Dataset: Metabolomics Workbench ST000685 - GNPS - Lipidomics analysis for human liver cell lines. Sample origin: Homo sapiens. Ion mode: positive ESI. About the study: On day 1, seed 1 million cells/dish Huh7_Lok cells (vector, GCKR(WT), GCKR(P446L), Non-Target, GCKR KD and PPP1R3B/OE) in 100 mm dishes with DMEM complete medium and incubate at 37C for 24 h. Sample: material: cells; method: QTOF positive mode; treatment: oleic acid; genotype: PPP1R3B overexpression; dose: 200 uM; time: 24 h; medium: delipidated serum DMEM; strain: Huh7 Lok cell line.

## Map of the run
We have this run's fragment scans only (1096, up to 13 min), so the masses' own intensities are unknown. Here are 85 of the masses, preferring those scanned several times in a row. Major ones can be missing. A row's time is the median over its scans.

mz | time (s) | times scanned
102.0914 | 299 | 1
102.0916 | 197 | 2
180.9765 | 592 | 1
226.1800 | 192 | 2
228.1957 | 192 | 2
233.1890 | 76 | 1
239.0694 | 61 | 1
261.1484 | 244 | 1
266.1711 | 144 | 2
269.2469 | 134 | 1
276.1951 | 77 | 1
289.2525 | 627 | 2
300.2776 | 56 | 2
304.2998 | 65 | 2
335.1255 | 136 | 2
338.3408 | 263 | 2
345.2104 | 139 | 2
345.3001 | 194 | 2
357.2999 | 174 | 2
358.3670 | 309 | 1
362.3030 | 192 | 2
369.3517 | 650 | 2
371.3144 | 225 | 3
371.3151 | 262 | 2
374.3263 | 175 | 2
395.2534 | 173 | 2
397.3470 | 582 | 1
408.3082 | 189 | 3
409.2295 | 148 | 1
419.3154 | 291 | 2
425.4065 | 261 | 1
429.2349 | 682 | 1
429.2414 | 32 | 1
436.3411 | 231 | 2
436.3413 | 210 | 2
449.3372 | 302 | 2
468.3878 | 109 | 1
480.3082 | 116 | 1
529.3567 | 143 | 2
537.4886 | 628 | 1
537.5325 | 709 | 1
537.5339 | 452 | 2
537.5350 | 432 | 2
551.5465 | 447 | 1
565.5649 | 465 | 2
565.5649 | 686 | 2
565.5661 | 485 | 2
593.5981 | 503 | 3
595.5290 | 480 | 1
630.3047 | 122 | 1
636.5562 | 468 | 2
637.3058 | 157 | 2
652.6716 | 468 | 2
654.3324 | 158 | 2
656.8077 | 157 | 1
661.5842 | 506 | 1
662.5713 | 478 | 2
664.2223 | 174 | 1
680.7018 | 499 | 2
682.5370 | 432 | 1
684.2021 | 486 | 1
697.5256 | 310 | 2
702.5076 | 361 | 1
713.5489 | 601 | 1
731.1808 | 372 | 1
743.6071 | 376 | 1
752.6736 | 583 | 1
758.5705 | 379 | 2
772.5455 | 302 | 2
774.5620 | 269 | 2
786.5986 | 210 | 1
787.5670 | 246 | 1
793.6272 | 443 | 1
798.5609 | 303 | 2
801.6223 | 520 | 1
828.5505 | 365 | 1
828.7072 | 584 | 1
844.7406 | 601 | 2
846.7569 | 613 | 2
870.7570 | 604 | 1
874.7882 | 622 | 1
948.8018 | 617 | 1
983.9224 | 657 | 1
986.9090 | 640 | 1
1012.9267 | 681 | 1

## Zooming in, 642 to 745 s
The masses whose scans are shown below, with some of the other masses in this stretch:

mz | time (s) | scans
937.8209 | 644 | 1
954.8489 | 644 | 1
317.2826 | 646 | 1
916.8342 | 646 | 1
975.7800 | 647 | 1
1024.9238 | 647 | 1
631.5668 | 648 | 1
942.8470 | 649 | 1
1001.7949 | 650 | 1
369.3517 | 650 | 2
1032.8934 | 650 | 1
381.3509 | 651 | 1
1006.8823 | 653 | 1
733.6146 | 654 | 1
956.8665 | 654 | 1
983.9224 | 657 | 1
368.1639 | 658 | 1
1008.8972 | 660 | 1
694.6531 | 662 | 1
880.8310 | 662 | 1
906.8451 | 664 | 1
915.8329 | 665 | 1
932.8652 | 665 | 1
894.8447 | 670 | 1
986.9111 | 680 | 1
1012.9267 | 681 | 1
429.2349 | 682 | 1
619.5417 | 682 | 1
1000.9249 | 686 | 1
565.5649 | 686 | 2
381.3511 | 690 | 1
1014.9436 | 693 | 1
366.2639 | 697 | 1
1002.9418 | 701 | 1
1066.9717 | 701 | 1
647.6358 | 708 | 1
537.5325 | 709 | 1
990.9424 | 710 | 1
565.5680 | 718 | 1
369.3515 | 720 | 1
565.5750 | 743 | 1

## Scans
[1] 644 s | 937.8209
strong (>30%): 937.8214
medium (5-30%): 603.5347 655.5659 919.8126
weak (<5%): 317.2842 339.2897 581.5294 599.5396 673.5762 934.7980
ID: Ion C61H109O6+, likely [M+H]+ of C61H108O6; structure open. Likely class: Glycerolipids.
Annotated peaks:
  317.2842 = C22H37O+
  339.2897 = C21H39O3+
  581.5294 = C40H69O2+
  599.5396 = C40H71O3+
  603.5347 = C39H71O4+
  655.5659 = C43H75O4+
  673.5762 = C43H77O5+
  919.8126 = C61H107O5+ (loss of H2O)
  937.8214 = precursor

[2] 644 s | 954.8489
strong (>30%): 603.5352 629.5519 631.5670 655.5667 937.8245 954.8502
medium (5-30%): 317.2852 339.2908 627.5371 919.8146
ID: Elutes with scan 1, and together they fit one molecule, C61H108O6, as [M+H]+ there and [M+NH4]+ here. triacylglycerol; TG 58:5; C61H108O6; [M+NH4]+. Sum composition; the individual chains are not resolved.
Annotated peaks:
  317.2852 = C22H37O+
  603.5352 = C39H71O4+
  627.5371 = C41H71O4+
  629.5519 = C41H73O4+
  631.5670 = C41H75O4+
  655.5667 = C43H75O4+
  919.8146 = C61H107O5+ (loss of H2O + NH3)
  937.8245 = C61H109O6+ (loss of NH3)
  954.8502 = precursor

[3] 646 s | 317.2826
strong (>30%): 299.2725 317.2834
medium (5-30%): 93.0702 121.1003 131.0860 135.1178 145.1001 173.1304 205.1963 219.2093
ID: Ion C22H37O+, likely [M+H-H2O]+ of C22H38O2; structure open.
Annotated peaks:
  93.0702 = C7H9+
  121.1003 = C9H13+
  131.0860 = C10H11+
  145.1001 = C11H13+
  219.2093 = C16H27+ (loss of C6H10O)
  299.2725 = C22H35+ (loss of H2O)
  317.2834 = precursor

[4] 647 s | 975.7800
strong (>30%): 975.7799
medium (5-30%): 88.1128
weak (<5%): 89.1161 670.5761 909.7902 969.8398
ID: Comes out with scan 2, and together they fit one molecule, C61H108O6, as [M+NH4]+ there and [M+K]+ here. So this ion is probably C61H108KO6+.

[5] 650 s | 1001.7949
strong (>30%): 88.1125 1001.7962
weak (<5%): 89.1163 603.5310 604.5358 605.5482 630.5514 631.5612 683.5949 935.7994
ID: Best ion formula, uncertain: C63H110KO6+. This ion alone may not settle the call.

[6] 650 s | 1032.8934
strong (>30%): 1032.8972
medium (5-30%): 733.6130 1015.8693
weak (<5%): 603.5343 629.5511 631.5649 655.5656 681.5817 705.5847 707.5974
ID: Best ion formula, uncertain: C67H116NO6+. The selected precursor is its M+2 isotope peak.

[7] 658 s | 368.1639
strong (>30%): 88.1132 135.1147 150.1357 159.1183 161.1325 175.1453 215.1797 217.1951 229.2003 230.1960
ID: Fragments with one fitting formula: 161.1325 C12H17+. No confident formula. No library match.

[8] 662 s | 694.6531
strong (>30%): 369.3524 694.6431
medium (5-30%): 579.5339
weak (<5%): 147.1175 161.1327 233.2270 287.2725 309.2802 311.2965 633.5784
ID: Best ion formula, uncertain: C47H84NO2+. Likely class: Steroids and steroid derivatives.
Annotated peaks:
  369.3524 = C27H45+
  579.5339 = C40H69NO+•
  694.6431 = precursor

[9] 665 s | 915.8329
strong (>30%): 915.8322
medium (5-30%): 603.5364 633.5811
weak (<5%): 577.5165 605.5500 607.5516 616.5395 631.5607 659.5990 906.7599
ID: Ion C59H111O6+, likely [M+H]+ of C59H110O6; structure open.
Annotated peaks:
  577.5165 = C37H69O4+
  603.5364 = C39H71O4+
  605.5500 = C39H73O4+
  616.5395 = C40H72O4+•
  631.5607 = C41H75O4+
  633.5811 = C41H77O4+
  659.5990 = C43H79O4+
  915.8322 = precursor

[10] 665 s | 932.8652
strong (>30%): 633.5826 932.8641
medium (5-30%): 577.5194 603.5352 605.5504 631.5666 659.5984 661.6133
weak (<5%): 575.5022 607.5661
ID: Appears at about the same time as scan 9, and together they fit one molecule, C59H110O6, as [M+H]+ there and [M+NH4]+ here. Level 3: TG 56:2 | C59H110O6 | [M+NH4]+.
Annotated peaks:
  575.5022 = C37H67O4+
  577.5194 = C37H69O4+
  603.5352 = C39H71O4+
  605.5504 = C39H73O4+
  607.5661 = C39H75O4+
  631.5666 = C41H75O4+
  633.5826 = C41H77O4+
  659.5984 = C43H79O4+
  661.6133 = C43H81O4+
  932.8641 = precursor

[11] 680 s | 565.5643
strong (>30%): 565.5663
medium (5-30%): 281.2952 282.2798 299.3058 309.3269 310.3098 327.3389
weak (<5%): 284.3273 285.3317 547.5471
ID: Tentatively N-[2-(hexadecanoylamino)ethyl]octadecanamide, CCCCCCCCCCCCCCCCCC(=O)NCCNC(=O)CCCCCCCCCCCCCCC or a related isomer (C36H72N2O2, [M+H]+).
Possible structures for C36H72N2O2 [M+H]+ (probability):
  N-[2-(hexadecanoylamino)ethyl]octadecanamide, CCCCCCCCCCCCCCCCCC(=O)NCCNC(=O)CCCCCCCCCCCCCCC: 0.42
  not listed: 0.58
Annotated peaks:
  281.2952 = C18H37N2+
  282.2798 = C18H36NO+
  299.3058 = C18H39N2O+
  309.3269 = C20H41N2+
  310.3098 = C20H40NO+
  565.5663 = precursor

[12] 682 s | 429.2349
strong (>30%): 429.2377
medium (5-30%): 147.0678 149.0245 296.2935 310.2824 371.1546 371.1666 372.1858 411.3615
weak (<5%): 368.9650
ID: Reads as siloxane background ion. A better scan would help confirm this.

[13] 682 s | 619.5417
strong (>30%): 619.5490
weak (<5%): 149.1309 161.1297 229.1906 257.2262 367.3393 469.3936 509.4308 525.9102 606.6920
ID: No confident formula. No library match.

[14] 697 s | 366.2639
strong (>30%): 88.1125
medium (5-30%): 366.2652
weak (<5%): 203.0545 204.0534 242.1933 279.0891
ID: Best ion formula, uncertain: C21H36NO4+.
Annotated peaks:
  88.1125 = C5H14N+
  366.2652 = precursor

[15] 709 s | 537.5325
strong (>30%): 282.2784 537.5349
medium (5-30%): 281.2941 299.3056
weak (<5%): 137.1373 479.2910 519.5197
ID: Tentatively N-[2-(hexadecanoylamino)ethyl]hexadecanamide, CCCCCCCCCCCCCCCC(=O)NCCNC(=O)CCCCCCCCCCCCCCC or a related isomer (C34H68N2O2, [M+H]+). Likely class: Fatty Acyls.
Possible structures for C34H68N2O2 [M+H]+ (probability):
  N-[2-(hexadecanoylamino)ethyl]hexadecanamide, CCCCCCCCCCCCCCCC(=O)NCCNC(=O)CCCCCCCCCCCCCCC: 0.42
  2-hexyl-N-[2-(2-hexyldecanoylamino)ethyl]decanamide, CCCCCCCCC(CCCCCC)C(=O)NCCNC(=O)C(CCCCCC)CCCCCCCC: 0.04
  not listed: 0.54
Annotated peaks:
  281.2941 = C18H37N2+
  282.2784 = C18H36NO+
  299.3056 = C18H39N2O+
  537.5349 = precursor

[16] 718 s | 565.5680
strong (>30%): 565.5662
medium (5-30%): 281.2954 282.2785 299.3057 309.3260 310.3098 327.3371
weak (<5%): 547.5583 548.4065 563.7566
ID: Tentatively N-[2-(hexadecanoylamino)ethyl]octadecanamide, CCCCCCCCCCCCCCCCCC(=O)NCCNC(=O)CCCCCCCCCCCCCCC or a related isomer (C36H72N2O2, [M+H]+).
Possible structures for C36H72N2O2 [M+H]+ (probability):
  N-[2-(hexadecanoylamino)ethyl]octadecanamide, CCCCCCCCCCCCCCCCCC(=O)NCCNC(=O)CCCCCCCCCCCCCCC: 0.43
  not listed: 0.57
Annotated peaks:
  281.2954 = C18H37N2+
  282.2785 = C18H36NO+
  299.3057 = C18H39N2O+
  309.3260 = C20H41N2+
  310.3098 = C20H40NO+
  327.3371 = C20H43N2O+
  547.5583 = C36H71N2O+ (loss of H2O)
  565.5662 = precursor

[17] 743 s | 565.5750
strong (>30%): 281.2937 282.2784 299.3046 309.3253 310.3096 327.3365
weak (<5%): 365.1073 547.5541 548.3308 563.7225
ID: Tentative formulas, best first: C35H73N4O+, score 0.23. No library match.

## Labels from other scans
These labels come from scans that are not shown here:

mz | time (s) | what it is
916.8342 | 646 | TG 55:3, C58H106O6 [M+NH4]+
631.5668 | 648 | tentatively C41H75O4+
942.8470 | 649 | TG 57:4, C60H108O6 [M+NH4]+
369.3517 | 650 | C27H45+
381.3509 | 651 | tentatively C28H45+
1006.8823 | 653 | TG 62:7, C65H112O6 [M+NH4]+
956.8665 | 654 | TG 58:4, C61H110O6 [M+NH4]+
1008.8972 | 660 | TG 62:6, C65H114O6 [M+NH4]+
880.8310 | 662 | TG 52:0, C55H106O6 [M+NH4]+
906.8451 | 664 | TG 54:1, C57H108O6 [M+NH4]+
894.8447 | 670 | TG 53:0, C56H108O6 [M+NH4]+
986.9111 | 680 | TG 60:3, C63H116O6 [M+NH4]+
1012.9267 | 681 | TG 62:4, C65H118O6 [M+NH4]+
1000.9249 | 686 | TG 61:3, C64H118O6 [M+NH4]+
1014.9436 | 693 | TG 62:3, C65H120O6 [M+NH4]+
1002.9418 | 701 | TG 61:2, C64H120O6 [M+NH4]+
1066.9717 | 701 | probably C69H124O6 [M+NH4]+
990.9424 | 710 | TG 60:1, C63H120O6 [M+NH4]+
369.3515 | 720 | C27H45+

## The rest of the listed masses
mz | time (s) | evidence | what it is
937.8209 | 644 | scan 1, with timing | probably [M+H]+ of the molecule that gives 954.8489 (TG 58:5)
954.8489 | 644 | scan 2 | TG 58:5, C61H108O6 [M+NH4]+
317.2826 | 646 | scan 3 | probably C22H38O2 [M+H-H2O]+
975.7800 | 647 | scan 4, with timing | probably [M+K]+ of the molecule that gives 954.8489 (TG 58:5)
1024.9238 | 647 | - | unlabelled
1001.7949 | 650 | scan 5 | tentatively C63H110KO6+
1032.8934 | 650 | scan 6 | perhaps an isotope peak of C67H116NO6+
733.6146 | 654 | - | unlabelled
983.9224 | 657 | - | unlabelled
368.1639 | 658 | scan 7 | unlabelled
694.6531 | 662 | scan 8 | tentatively C47H84NO2+
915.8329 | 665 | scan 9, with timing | probably [M+H]+ of the molecule that gives 932.8652 (TG 56:2)
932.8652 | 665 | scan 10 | TG 56:2, C59H110O6 [M+NH4]+
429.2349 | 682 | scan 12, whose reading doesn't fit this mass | unlabelled
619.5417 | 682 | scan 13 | unlabelled
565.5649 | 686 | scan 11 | tentatively N-[2-(hexadecanoylamino)ethyl]octadecanamide or an isomer, C36H72N2O2 [M+H]+, usually a lab contaminant
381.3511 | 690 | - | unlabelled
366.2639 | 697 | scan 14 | tentatively C21H36NO4+
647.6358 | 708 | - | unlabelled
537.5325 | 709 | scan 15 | tentatively N-[2-(hexadecanoylamino)ethyl]hexadecanamide or an isomer, C34H68N2O2 [M+H]+, usually a lab contaminant
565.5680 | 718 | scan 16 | tentatively N-[2-(hexadecanoylamino)ethyl]octadecanamide or an isomer, C36H72N2O2 [M+H]+, usually a lab contaminant
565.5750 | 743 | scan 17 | unlabelled

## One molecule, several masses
- At 644 s, 3 masses probably come from one molecule, TG 58:5 (C61H108O6): 954.8489 [M+NH4]+, 937.8209 [M+H]+ and 975.7800 [M+K]+.
- At 665 s, 2 masses probably come from one molecule, TG 56:2 (C59H110O6): 932.8652 [M+NH4]+ and 915.8329 [M+H]+.